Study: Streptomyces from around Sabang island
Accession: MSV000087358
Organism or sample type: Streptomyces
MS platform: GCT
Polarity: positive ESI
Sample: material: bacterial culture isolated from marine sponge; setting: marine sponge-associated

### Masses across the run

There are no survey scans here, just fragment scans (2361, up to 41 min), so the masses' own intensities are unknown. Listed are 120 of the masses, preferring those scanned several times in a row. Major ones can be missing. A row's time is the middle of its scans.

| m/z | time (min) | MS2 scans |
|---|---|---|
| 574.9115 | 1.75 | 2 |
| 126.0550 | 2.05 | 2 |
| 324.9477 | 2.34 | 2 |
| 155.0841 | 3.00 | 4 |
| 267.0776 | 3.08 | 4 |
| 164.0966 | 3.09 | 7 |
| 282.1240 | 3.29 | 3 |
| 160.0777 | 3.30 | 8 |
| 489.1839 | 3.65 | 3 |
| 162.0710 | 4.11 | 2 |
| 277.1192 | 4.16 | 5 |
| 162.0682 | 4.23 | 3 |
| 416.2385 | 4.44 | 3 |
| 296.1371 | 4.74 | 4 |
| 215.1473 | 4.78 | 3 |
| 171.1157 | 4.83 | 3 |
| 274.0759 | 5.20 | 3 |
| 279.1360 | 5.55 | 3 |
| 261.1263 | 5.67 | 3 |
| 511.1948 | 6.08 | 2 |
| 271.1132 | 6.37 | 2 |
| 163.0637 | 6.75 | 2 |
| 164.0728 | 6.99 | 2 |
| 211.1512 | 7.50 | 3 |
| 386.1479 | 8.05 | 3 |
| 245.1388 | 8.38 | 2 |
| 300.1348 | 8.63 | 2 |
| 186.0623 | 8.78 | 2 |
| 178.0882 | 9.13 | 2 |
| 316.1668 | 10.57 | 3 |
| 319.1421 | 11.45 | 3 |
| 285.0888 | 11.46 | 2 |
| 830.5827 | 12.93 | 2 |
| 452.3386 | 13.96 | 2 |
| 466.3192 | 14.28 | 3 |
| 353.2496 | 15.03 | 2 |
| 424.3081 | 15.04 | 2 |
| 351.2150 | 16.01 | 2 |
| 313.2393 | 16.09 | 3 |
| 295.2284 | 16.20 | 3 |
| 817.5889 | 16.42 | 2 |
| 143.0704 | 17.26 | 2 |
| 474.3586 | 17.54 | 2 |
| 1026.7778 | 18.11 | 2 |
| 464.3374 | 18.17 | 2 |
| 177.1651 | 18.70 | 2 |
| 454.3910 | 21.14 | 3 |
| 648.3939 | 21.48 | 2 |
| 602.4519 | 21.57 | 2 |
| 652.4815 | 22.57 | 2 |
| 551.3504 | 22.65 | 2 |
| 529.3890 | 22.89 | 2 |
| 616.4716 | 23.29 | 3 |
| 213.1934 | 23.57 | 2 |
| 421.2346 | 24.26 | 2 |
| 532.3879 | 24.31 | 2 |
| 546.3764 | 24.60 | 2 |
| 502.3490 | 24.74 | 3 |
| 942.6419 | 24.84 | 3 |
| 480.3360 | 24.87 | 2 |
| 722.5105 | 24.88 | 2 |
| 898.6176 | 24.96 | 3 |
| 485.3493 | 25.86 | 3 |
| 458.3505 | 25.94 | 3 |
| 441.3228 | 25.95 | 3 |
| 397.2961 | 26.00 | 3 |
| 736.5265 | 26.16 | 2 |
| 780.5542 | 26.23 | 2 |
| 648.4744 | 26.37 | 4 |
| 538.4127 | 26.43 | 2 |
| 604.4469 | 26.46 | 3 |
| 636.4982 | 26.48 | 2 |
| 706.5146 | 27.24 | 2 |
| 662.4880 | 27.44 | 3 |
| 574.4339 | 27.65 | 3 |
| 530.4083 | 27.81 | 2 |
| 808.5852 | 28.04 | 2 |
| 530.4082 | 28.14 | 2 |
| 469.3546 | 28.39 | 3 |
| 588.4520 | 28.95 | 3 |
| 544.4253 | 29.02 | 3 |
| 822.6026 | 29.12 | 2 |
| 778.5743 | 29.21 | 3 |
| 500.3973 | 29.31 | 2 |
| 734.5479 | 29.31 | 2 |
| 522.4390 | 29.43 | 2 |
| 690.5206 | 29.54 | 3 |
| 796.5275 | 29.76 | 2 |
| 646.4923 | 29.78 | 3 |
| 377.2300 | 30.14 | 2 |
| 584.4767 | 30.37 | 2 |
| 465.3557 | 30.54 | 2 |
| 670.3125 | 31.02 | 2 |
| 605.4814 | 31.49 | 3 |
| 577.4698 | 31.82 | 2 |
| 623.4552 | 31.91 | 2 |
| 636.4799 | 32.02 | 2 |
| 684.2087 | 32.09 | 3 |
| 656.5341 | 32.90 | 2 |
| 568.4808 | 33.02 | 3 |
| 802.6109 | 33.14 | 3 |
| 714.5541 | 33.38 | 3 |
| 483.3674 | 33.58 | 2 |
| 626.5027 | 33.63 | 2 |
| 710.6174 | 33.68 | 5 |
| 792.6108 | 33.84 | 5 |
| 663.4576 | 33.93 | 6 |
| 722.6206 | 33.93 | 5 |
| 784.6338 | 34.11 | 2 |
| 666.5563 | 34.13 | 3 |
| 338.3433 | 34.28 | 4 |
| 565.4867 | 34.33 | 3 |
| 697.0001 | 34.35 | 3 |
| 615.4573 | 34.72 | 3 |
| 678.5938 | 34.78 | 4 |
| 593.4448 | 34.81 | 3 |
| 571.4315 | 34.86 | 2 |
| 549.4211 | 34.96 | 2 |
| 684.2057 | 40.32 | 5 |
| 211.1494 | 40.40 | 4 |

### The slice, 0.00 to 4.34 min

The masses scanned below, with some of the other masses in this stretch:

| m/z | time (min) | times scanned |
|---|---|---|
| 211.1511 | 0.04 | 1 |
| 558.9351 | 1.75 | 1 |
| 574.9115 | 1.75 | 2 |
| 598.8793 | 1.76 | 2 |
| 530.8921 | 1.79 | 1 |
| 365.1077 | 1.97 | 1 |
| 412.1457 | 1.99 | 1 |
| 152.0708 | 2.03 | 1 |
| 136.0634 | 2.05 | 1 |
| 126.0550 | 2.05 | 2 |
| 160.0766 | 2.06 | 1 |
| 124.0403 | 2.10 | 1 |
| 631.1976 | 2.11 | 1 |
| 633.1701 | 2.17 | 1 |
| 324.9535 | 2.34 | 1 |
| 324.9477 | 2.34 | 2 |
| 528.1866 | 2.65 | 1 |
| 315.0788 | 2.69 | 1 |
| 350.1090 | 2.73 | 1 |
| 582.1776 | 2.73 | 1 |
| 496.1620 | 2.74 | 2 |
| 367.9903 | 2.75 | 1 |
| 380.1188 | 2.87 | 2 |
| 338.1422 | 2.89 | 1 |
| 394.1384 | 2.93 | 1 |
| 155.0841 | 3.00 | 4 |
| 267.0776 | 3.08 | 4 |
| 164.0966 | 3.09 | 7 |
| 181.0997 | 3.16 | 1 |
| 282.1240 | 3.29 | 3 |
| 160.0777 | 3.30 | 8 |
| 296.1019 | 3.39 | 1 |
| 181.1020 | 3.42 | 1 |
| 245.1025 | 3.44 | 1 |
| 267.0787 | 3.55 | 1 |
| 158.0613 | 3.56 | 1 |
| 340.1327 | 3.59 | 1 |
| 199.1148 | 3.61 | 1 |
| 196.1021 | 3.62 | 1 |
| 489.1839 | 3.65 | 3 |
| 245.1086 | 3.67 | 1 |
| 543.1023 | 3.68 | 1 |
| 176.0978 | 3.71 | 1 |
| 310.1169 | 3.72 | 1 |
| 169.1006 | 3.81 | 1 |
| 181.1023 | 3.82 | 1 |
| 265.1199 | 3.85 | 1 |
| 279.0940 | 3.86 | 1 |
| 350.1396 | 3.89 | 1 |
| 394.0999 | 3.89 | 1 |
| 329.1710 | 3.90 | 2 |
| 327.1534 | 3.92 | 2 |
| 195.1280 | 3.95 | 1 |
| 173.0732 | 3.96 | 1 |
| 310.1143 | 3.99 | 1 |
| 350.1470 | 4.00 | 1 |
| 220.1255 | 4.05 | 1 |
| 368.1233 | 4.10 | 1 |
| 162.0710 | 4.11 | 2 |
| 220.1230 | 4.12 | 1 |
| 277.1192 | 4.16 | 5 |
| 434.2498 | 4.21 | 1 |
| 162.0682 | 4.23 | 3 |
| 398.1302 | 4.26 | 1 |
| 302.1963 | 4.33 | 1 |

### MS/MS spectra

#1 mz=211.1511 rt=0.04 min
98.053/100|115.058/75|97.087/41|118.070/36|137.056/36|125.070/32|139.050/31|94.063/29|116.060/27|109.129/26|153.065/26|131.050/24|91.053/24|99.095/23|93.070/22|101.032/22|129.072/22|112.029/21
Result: Low-mass fragments fit 93.070 C7H9+.

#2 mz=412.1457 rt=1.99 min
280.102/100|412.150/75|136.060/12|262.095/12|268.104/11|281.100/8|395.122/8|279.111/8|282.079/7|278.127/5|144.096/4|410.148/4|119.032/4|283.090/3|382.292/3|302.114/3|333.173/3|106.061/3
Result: Losses from the precursor: C5H8O4 to 280.102.

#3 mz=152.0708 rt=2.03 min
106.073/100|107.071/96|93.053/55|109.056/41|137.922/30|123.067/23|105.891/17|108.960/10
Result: Tentative composition C8H10NO2+. Much of the strong signal is not assigned to this ion.

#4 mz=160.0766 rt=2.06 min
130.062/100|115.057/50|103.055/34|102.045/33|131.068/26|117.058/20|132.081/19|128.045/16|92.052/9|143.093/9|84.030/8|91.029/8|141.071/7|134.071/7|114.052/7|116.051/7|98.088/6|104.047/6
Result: Ion C10H10NO+, likely [M+H]+ of C10H9NO; structure open.

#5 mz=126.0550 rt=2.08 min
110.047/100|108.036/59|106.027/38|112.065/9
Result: Tentative composition C6H8NO2+. Much of the strong signal is not assigned to this ion.

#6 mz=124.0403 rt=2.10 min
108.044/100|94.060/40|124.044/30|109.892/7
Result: Tentative composition C6H6NO2+.

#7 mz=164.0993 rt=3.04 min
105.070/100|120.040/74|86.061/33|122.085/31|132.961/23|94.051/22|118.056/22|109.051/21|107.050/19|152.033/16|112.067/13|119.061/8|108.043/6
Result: Losses from the precursor: C2H6O to 118.056.

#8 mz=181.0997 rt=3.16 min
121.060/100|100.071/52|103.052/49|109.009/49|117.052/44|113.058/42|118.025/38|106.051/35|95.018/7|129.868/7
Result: Losses from the precursor: C6H6 to 103.052.

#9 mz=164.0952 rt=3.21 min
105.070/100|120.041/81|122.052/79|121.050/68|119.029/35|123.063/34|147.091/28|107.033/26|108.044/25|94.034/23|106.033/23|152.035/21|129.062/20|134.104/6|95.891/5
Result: Tentative composition C7H10N5+. This spectrum alone may not be enough to confirm it. Much of the strong signal is not assigned to this ion.

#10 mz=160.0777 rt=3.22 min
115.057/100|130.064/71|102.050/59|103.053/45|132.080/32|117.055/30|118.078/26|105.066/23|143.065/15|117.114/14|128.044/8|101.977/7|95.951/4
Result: Ion formula C10H10NO+; adduct and structure open. A better scan would help confirm this. Much of the strong signal is not assigned to this ion.

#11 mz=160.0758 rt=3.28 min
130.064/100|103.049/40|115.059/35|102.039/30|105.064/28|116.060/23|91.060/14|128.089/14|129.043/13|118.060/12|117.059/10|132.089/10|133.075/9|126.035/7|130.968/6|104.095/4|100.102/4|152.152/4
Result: Tentative composition C10H10NO+. Much of the strong signal is not assigned to this ion.

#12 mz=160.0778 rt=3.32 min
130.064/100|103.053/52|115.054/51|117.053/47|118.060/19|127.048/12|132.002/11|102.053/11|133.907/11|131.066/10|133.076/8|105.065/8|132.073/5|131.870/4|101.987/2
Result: Tentative composition C10H10NO+. A better scan would help confirm this.

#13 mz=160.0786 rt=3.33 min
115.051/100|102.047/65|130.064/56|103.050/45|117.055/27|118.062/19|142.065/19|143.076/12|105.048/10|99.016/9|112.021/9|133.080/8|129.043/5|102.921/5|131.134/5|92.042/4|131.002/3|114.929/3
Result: No annotation.

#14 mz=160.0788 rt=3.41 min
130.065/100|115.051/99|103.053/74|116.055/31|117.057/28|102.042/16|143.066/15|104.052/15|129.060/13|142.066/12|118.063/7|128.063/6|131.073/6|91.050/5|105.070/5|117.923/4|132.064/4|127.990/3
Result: Ion C10H10NO+, likely [M+H]+ of C10H9NO; structure open.

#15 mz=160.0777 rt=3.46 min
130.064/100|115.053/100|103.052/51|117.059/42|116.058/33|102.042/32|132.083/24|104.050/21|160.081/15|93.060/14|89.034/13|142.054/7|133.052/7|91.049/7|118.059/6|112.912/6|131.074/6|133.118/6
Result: Losses from the precursor: CO to 132.083. Low-mass fragments fit 104.050 C7H6N+.

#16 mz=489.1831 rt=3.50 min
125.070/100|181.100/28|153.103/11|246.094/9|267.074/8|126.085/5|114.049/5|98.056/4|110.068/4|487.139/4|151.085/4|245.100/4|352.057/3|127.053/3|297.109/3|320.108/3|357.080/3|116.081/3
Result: Tentative composition C20H33N4O6S2+. A better scan would help confirm this. Estimated probability 0.70.
Peaks:
- 125.070: C6H9N2O+
- 153.103: C8H13N2O+
- 181.100: C6H17N2O2S+

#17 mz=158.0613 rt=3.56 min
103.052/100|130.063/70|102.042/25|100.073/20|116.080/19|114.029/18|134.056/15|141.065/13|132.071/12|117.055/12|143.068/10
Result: Ion formula C10H8NO+; adduct and structure open. Much of the strong signal is not assigned to this ion.

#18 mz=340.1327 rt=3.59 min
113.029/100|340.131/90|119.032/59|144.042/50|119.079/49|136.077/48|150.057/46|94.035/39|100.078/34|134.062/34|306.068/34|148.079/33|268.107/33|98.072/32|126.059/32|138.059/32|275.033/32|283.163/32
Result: Low-mass fragments fit 136.077 C8H10NO+.

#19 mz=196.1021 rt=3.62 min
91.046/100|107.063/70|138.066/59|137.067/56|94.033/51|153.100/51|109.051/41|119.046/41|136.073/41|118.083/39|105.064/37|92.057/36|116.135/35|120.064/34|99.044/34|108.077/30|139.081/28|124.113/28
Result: Losses from the precursor: HPO3 to 116.135. Low-mass fragments fit 124.113 C8H14N+.

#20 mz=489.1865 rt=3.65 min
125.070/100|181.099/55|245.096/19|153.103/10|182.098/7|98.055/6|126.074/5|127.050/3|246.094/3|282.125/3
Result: Tentative composition C20H33N4O6S2+.

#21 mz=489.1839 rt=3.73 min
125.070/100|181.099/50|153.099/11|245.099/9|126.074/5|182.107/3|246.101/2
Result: Tentative composition C20H33N4O6S2+.

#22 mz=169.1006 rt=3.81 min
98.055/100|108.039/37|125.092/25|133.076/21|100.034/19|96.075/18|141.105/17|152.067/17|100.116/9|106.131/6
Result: Losses from the precursor: CO to 141.105.

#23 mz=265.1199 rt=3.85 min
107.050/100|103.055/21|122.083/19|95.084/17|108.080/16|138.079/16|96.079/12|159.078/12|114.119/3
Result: Tentative composition C13H17N2O4+. Estimated probability 0.52.
Peaks:
- 103.055: C8H7+
- 107.050: C7H7O+
- 108.080: C7H10N+
- 122.083: C7H10N2+•
- 138.079: C7H10N2O+•

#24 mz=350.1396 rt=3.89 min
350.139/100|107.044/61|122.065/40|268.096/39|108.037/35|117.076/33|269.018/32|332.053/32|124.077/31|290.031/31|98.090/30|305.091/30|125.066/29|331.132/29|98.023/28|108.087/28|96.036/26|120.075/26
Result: Low-mass fragments fit 124.077 C7H10NO+, 98.023 C4H4NO2+.

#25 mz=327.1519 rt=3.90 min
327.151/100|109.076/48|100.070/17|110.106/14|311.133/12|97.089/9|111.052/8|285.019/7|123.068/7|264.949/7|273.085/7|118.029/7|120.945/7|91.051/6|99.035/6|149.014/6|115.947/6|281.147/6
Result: Losses from the precursor: CH2O2 to 281.147.

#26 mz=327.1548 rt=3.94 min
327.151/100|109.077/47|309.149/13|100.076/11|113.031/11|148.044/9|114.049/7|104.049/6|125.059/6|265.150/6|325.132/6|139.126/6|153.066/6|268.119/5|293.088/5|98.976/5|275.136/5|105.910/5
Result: Low-mass fragments fit 109.077 C6H9N2+, 104.049 C7H6N+.

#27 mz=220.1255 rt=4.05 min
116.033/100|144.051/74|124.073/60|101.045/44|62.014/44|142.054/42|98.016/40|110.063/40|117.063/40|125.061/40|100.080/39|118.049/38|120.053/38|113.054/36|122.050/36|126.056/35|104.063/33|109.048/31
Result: Unassigned.

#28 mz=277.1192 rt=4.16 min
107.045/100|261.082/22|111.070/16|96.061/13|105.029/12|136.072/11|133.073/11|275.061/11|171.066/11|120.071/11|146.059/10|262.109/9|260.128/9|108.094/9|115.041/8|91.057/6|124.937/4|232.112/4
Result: Ion C14H17N2O4+, likely [M+H]+ of C14H16N2O4; structure open. A better scan would help confirm this. Estimated probability 0.75.
Peaks:
- 105.029: C2H5N2O3+
- 107.045: C2H7N2O3+
- 171.066: C8H11O4+

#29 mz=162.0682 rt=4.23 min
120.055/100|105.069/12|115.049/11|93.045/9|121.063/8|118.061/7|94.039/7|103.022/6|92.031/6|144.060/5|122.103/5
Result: Tentative composition C8H8N3O+. This spectrum alone may not be enough to confirm it. Estimated probability 0.74.
Peaks:
- 93.045: C5H5N2+ (loss of C3H3NO)
- 94.039: C4H4N3+ (loss of C4H4O)
- 120.055: C6H6N3+ (loss of C2H2O)

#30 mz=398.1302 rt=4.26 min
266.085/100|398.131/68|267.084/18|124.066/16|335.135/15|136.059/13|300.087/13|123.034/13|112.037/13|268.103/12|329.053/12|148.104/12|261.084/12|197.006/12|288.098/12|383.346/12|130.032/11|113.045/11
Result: Losses from the precursor: C5H8O4 to 266.085.

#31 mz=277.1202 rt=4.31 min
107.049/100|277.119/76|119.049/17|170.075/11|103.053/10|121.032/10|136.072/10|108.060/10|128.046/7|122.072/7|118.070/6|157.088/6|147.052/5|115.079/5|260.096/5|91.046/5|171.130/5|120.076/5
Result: Ion C14H17N2O4+, likely [M+H]+ of C14H16N2O4; structure open. Estimated probability 0.83.
Peaks:
- 107.049: C7H7O+
- 119.049: C8H7O+
- 157.088: C8H13O3+
- 277.119: precursor

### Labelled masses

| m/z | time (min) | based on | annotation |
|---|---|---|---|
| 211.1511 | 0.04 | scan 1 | not assigned |
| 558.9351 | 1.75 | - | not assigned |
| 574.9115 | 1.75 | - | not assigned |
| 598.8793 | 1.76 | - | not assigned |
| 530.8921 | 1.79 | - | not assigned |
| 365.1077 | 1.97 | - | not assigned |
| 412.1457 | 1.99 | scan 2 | not assigned |
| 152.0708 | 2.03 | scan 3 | tentatively C8H10NO2+ (the spectrum may be mixed) |
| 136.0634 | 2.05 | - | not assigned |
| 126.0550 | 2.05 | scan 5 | tentatively C6H8NO2+ (the spectrum may be mixed) |
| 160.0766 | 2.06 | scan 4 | probably C10H9NO [M+H]+ |
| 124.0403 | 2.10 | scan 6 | tentatively C6H6NO2+ |
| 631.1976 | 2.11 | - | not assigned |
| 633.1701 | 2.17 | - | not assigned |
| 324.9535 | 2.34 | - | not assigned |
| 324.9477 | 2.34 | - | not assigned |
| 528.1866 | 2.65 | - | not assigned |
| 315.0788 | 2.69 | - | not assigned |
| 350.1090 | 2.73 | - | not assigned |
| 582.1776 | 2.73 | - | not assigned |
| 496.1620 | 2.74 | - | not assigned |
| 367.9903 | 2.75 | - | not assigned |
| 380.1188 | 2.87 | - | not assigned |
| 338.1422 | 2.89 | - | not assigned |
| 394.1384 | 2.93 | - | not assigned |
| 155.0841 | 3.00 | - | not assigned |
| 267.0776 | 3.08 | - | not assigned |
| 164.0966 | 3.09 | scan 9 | tentatively C7H10N5+ (the spectrum may be mixed) |
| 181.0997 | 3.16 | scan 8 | not assigned |
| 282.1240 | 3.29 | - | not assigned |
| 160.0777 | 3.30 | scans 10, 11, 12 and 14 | probably C10H9NO [M+H]+ |
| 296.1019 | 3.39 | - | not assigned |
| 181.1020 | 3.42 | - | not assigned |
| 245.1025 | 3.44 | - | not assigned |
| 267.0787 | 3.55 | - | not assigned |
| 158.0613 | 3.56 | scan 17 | probably C10H8NO+ (the spectrum may be mixed) |
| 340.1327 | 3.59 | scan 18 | not assigned |
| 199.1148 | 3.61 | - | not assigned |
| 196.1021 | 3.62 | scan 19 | not assigned |
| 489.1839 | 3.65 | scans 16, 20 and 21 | tentatively C20H33N4O6S2+ |
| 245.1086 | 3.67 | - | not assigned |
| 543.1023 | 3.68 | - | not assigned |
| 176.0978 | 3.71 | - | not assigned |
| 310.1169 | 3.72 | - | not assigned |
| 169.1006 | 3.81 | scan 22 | not assigned |
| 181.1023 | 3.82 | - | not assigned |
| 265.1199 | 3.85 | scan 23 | tentatively C13H17N2O4+ |
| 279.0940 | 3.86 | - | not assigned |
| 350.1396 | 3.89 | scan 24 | not assigned |
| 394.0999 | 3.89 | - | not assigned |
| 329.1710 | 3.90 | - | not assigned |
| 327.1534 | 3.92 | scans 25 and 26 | not assigned |
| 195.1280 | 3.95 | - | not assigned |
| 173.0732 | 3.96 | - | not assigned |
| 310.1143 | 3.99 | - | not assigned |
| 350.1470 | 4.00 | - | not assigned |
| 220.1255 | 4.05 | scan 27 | not assigned |
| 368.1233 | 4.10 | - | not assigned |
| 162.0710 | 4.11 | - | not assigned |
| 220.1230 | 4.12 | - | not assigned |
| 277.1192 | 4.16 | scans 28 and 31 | probably C14H16N2O4 [M+H]+ |
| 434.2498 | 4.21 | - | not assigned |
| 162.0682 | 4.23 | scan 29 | tentatively C8H8N3O+ |
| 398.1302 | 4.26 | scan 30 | not assigned |
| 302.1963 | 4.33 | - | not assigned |